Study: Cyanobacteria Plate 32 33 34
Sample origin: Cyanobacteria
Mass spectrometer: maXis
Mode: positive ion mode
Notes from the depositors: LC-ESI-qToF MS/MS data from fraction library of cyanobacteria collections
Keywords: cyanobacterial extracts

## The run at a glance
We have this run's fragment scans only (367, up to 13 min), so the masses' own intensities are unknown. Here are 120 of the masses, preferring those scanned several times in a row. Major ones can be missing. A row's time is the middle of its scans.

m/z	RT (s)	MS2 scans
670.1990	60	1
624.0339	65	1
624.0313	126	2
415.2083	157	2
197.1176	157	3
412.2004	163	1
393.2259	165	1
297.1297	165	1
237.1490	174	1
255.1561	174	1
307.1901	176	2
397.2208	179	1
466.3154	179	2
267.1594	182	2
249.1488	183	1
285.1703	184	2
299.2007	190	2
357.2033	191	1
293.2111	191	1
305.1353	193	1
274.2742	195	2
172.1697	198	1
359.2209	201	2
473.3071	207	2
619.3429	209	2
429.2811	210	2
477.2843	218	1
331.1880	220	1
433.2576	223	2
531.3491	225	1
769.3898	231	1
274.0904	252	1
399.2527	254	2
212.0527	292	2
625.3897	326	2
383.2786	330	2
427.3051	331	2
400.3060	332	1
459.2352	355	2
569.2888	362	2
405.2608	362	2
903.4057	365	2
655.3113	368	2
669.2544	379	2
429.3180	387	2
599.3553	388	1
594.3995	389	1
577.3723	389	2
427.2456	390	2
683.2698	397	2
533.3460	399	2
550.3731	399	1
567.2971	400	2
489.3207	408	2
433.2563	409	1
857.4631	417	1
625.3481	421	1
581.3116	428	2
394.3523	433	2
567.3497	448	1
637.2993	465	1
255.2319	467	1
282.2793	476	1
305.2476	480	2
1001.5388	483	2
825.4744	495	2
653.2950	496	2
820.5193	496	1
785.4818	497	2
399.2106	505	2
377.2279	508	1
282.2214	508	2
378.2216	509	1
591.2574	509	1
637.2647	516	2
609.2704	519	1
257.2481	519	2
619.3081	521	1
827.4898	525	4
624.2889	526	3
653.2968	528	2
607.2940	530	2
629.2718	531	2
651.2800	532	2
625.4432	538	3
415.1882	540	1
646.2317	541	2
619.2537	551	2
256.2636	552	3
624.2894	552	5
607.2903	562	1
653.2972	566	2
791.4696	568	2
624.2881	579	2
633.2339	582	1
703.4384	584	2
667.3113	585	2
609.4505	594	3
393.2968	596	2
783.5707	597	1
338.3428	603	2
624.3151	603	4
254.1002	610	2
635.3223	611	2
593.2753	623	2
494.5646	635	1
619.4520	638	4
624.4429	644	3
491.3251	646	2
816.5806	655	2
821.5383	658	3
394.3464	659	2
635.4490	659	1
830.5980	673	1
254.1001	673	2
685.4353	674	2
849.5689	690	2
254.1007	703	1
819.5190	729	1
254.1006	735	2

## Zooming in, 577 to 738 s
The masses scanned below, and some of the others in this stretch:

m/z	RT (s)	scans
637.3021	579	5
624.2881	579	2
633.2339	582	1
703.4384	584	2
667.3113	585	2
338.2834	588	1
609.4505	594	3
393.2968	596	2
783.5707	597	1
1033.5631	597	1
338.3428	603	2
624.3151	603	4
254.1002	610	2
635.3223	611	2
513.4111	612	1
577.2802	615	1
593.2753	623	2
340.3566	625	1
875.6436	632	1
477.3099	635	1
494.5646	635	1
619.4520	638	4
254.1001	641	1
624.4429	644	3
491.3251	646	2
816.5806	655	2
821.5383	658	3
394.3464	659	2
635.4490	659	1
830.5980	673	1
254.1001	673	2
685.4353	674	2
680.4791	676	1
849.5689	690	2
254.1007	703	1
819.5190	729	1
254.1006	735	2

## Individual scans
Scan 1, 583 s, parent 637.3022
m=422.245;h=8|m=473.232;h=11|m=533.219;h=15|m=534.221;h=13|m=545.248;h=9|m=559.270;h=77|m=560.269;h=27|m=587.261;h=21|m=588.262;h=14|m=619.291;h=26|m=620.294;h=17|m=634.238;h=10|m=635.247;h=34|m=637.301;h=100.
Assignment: Ion C37H41N4O6+, likely [M+H]+ of C37H40N4O6; structure open. Confidence 0.90. Likely class: Tetrapyrroles and derivatives. This scan alone may not settle the call.
Peaks: 637.301 = precursor; 619.291 = C37H39N4O5+ (H2O lost); 560.269 = C36H36N2O4+•; 559.270 = C35H35N4O3+ (C2H6O3 lost); 545.248 = C31H35N3O6+•; 534.221 = C36H28N3O2+; 533.219 = C32H29N4O4+
Candidates for C37H40N4O6 [M+H]+, with the chance of each: C=Cc1c(C)c2cc3[nH]c(cc4nc(c(CC(=O)OC)c5nc(cc1[nH]2)C(C)=C5C(=O)OC)C(CCC(=O)OC)C4C)c(C)c3C=C: 30%; C=Cc1cc2cc3[nH]c(cc4nc(cc5nc(cc1[nH]2)C(C)=C5CCC(=O)OC)C(CCC(=O)OC)=C4C)c(C)c3CCC(=O)OC: 3%; something else: 67%

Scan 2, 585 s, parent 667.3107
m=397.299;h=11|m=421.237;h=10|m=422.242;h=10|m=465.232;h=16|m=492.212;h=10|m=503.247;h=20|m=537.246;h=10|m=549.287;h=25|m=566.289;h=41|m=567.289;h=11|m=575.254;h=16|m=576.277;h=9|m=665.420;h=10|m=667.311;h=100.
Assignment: Ion C38H43N4O7+, likely [M+H]+ of C38H42N4O7; structure open. This scan alone may not settle the call. Confidence 0.87.
Peaks: 667.311 = precursor; 576.277 = C37H38NO5+ (CH5N3O2 lost); 575.254 = C36H35N2O5+ (C2H8N2O2 lost); 492.212 = C27H30N3O6+; 465.232 = C22H33N4O7+; 422.242 = C25H32N3O3+
Candidates for C38H42N4O7 [M+H]+, with the chance of each: C=Cc1c(C)c2cc3nc(c4c5nc(cc6[nH]c(cc1[nH]2)c(C)c6CC)C(C)=C5C(=O)OC4(O)C(=O)OCC)C(CCC(=O)OCC)C3C: 36%; COC(=O)CCC1=C(C)C2=NC1=CC1=NC(=Cc3[nH]c(c(=C(C)O)c3C)=CC3=NC(=C2)C(CCC(=O)OC)=C3C)C(C)=C1CCC(=O)OC: 5%; CCOC(=O)CC(O)=c1c(C)c2[nH]c1=CC1=NC(=CC3=NC(=CC4=NC(=C2)C(C)=C4CCC(=O)OC)C(CCC(=O)OC)=C3C)C(C)=C1C: 3%; something else: 56%

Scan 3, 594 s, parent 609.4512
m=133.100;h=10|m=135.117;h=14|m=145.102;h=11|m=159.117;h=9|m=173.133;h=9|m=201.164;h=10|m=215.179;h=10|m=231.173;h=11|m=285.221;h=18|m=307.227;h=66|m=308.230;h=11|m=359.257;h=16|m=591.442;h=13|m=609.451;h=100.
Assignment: Ion formula probably C39H61O5+.
Peaks: 609.451 = precursor; 591.442 = C39H59O4+ (H2O lost); 359.257 = C23H35O3+; 307.227 = C19H31O3+; 285.221 = C20H29O+; 231.173 = C16H23O+; 215.179 = C16H23+; 201.164 = C15H21+; 173.133 = C13H17+; 159.117 = C12H15+; 145.102 = C11H13+; 135.117 = C10H15+

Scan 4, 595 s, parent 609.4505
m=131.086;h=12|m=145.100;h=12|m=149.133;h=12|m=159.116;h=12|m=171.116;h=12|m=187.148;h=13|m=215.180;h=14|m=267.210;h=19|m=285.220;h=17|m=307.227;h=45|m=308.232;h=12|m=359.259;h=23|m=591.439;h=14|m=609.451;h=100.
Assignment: Ion formula probably C39H61O5+.
Peaks: 609.451 = precursor; 591.439 = C39H59O4+ (H2O lost); 359.259 = C23H35O3+; 307.227 = C19H31O3+; 285.220 = C20H29O+; 267.210 = C20H27+; 215.180 = C16H23+; 187.148 = C14H19+; 171.116 = C13H15+; 159.116 = C12H15+; 149.133 = C11H17+; 131.086 = C10H11+

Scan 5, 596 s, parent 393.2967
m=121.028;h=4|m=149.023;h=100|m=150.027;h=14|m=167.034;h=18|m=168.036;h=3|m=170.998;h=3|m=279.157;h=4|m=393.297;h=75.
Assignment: Ion C22H42NaO4+, likely [M+Na]+ of C22H42O4; structure open.

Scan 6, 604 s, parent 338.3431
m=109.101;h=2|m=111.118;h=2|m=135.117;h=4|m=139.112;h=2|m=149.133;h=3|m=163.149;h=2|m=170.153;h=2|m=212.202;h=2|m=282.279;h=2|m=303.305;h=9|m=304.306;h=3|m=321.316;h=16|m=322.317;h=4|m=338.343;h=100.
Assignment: Ion formula C22H44NO+; adduct and structure open. Confidence 1.00. Likely class: Fatty Acyls.
Peaks: 338.343 = precursor; 321.316 = C22H41O+ (NH3 lost); 303.305 = C22H39+ (H2O + NH3 lost); 282.279 = C18H36NO+ (C4H8 lost); 212.202 = C13H26NO+; 170.153 = C10H20NO+; 163.149 = C12H19+; 149.133 = C11H17+; 139.112 = C9H15O+; 135.117 = C10H15+; 109.101 = C8H13+

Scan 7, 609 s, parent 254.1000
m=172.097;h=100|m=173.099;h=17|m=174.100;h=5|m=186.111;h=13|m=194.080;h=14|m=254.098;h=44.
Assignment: Ion C10H17NNaO5+, likely [M+Na]+ of C10H17NO5; structure open. Confidence 0.91. Likely class: Carboxylic acids and derivatives.
Peaks: 254.098 = precursor; 194.080 = C8H13NNaO3+ (C2H4O2 lost); 172.097 = C8H14NO3+ (C2H3NaO2 lost)
Candidates for C10H17NO5 [M+Na]+, with the chance of each: 2-[acetyl(2-acetyloxyethyl)amino]ethyl acetate, CC(=O)OCCN(CCOC(C)=O)C(C)=O: 42%; (2-acetamido-3-acetyloxybutyl) acetate, CC(=O)NC(COC(C)=O)C(C)OC(C)=O: 4%; CC(=O)OCC(COC(C)=O)N(C)C(C)=O (in silico): 3%; something else: 51%

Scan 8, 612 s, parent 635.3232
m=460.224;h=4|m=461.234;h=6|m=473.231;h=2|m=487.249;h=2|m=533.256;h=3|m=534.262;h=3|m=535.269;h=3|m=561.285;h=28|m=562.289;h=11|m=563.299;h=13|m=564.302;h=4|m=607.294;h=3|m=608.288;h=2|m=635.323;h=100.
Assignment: Candidate ion formulas, none certain: C37H47O9+, score 0.18.

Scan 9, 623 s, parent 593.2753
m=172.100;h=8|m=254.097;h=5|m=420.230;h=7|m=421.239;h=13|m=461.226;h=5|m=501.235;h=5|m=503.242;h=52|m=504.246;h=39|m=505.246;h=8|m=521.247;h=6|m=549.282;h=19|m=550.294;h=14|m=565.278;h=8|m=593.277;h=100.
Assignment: Precursor loses CO to 565.278, CO2 to 549.282.

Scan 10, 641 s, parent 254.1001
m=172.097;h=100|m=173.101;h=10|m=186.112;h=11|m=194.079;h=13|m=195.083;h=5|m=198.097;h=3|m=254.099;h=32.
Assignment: Ion C10H17NNaO5+, likely [M+Na]+ of C10H17NO5; structure open. Confidence 0.91. Likely class: Carboxylic acids and derivatives.
Peaks: 254.099 = precursor; 194.079 = C8H13NNaO3+ (C2H4O2 lost); 186.112 = C9H16NO3+ (CHNaO2 lost); 172.097 = C8H14NO3+ (C2H3NaO2 lost)
Candidates for C10H17NO5 [M+Na]+, with the chance of each: 2-[acetyl(2-acetyloxyethyl)amino]ethyl acetate, CC(=O)OCCN(CCOC(C)=O)C(C)=O: 42%; (2-acetamido-3-acetyloxybutyl) acetate, CC(=O)NC(COC(C)=O)C(C)OC(C)=O: 4%; CC(=O)OCC(COC(C)=O)N(C)C(C)=O (in silico): 3%; something else: 51%

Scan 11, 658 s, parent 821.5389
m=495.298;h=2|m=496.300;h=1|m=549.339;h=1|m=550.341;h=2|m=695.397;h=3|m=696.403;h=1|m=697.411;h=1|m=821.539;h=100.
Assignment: Ion formula probably C46H77O12+. This ion alone may not settle the call.

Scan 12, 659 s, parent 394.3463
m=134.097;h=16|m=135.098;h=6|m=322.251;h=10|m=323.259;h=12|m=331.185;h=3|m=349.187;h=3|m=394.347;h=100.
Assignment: [M+H]+ of C28H43N; best candidate, uncertain: DODPA, CC(C)(C)CC(C)(C)c1ccc(Nc2ccc(C(C)(C)CC(C)(C)C)cc2)cc1. Confidence 0.69. Likely class: Benzene and substituted derivatives.
Peaks: 394.347 = precursor; 323.259 = C23H33N+•; 322.251 = C23H32N+ (C5H12 lost); 134.097 = C9H12N+
Candidates for C28H43N [M+H]+, with the chance of each: DODPA, CC(C)(C)CC(C)(C)c1ccc(Nc2ccc(C(C)(C)CC(C)(C)C)cc2)cc1: 69%; CCCCCC(C)(C)c1ccc(Nc2ccc(C(C)(C)CCCCC)cc2)cc1: 12%; CCC(C)(C)C(C)(C)c1ccc(Nc2ccc(C(C)(C)C(C)(C)CC)cc2)cc1: 4%; something else: 15%

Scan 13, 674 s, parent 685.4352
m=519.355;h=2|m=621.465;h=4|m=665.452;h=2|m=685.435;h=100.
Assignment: Ion formula probably C42H63NaO4P+. This ion alone may not settle the call.

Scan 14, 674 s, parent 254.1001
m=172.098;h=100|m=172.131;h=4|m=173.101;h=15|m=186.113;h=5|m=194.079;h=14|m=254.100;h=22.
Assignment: Ion formula probably C10H17NNaO5+. This scan alone may not settle the call.

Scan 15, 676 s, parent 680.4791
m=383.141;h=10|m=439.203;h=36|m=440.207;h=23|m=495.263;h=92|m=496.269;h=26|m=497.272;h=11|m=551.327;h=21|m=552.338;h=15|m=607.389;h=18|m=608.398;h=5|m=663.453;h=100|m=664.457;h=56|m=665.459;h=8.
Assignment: [M+NH4]+ of C42H63O4P, probably Tris(2,4-di-tert-butylphenyl)phosphate, CC(C)(C)c1ccc(OP(=O)(Oc2ccc(C(C)(C)C)cc2C(C)(C)C)Oc2ccc(C(C)(C)C)cc2C(C)(C)C)c(C(C)(C)C)c1. Confidence 0.79. Likely class: Organic phosphoric acids and derivatives.
Peaks: 664.457 = C42H65O4P+•; 663.453 = C42H64O4P+ (NH3 lost); 607.389 = C38H56O4P+ (C4H11N lost); 552.338 = C34H49O4P+•; 551.327 = C34H48O4P+; 495.263 = C30H40O4P+; 439.203 = C26H32O4P+; 383.141 = C22H24O4P+
Candidates for C42H63O4P [M+NH4]+, with the chance of each: Tris(2,4-di-tert-butylphenyl)phosphate, CC(C)(C)c1ccc(OP(=O)(Oc2ccc(C(C)(C)C)cc2C(C)(C)C)Oc2ccc(C(C)(C)C)cc2C(C)(C)C)c(C(C)(C)C)c1: 79%; something else: 21%

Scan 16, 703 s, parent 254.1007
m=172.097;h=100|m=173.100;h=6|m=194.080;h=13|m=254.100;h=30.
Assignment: Ion C10H17NNaO5+, likely [M+Na]+ of C10H17NO5; structure open. Confidence 0.91. Likely class: Carboxylic acids and derivatives.
Peaks: 254.100 = precursor; 194.080 = C8H13NNaO3+ (C2H4O2 lost); 172.097 = C8H14NO3+ (C2H3NaO2 lost)
Candidates for C10H17NO5 [M+Na]+, with the chance of each: 2-[acetyl(2-acetyloxyethyl)amino]ethyl acetate, CC(=O)OCCN(CCOC(C)=O)C(C)=O: 42%; (2-acetamido-3-acetyloxybutyl) acetate, CC(=O)NC(COC(C)=O)C(C)OC(C)=O: 4%; CC(=O)OCC(COC(C)=O)N(C)C(C)=O (in silico): 3%; something else: 51%

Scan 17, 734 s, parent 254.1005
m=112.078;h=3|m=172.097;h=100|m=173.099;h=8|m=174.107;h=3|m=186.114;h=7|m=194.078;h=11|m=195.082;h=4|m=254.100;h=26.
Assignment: Ion C10H17NNaO5+, likely [M+Na]+ of C10H17NO5; structure open. Confidence 0.91. Likely class: Carboxylic acids and derivatives.
Peaks: 254.100 = precursor; 194.078 = C8H13NNaO3+ (C2H4O2 lost); 172.097 = C8H14NO3+ (C2H3NaO2 lost)
Candidates for C10H17NO5 [M+Na]+, with the chance of each: 2-[acetyl(2-acetyloxyethyl)amino]ethyl acetate, CC(=O)OCCN(CCOC(C)=O)C(C)=O: 42%; (2-acetamido-3-acetyloxybutyl) acetate, CC(=O)NC(COC(C)=O)C(C)OC(C)=O: 4%; CC(=O)OCC(COC(C)=O)N(C)C(C)=O (in silico): 3%; something else: 51%

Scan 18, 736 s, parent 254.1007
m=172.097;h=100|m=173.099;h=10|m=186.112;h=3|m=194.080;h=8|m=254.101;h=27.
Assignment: Ion C10H17NNaO5+, likely [M+Na]+ of C10H17NO5; structure open. Confidence 0.91. Likely class: Carboxylic acids and derivatives.
Peaks: 254.101 = precursor; 194.080 = C10H12NO3+; 172.097 = C8H14NO3+ (C2H3NaO2 lost)
Candidates for C10H17NO5 [M+Na]+, with the chance of each: 2-[acetyl(2-acetyloxyethyl)amino]ethyl acetate, CC(=O)OCCN(CCOC(C)=O)C(C)=O: 42%; (2-acetamido-3-acetyloxybutyl) acetate, CC(=O)NC(COC(C)=O)C(C)OC(C)=O: 4%; CC(=O)OCC(COC(C)=O)N(C)C(C)=O (in silico): 3%; something else: 51%

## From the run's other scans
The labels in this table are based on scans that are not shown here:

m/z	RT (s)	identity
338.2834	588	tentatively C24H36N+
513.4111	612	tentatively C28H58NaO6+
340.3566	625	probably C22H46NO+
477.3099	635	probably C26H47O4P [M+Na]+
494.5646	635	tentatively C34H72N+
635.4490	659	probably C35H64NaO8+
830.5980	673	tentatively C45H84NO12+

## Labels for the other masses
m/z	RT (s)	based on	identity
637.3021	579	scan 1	probably C37H40N4O6 [M+H]+
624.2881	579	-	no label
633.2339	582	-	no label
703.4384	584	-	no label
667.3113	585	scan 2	probably C38H42N4O7 [M+H]+
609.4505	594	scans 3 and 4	tentatively C39H61O5+
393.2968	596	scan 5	probably C22H42O4 [M+Na]+
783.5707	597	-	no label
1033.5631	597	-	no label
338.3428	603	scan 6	C22H44NO+
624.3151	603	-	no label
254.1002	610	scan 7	probably C10H17NO5 [M+Na]+
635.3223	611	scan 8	no label
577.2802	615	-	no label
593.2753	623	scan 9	no label
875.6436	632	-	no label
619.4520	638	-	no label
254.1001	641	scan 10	probably C10H17NO5 [M+Na]+
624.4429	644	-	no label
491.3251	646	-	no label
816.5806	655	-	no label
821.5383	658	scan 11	tentatively C46H77O12+
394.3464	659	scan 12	tentatively DODPA, C28H43N [M+H]+, usually a lab contaminant
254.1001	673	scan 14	tentatively C10H17NNaO5+
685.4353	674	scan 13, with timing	probably [M+Na]+ of the molecule that gives 680.4791 (likely Tris(2,4-di-tert-butylphenyl)phosphate), usually a lab contaminant
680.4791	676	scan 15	likely Tris(2,4-di-tert-butylphenyl)phosphate, C42H63O4P [M+NH4]+, usually a lab contaminant
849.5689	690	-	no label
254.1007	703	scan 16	probably C10H17NO5 [M+Na]+
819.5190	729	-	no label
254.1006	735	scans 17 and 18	probably C10H17NO5 [M+Na]+

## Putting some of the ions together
- At 676 s, 2 masses probably come from one molecule, likely Tris(2,4-di-tert-butylphenyl)phosphate (C42H63O4P), usually a lab contaminant: 680.4791 [M+NH4]+ and 685.4353 [M+Na]+.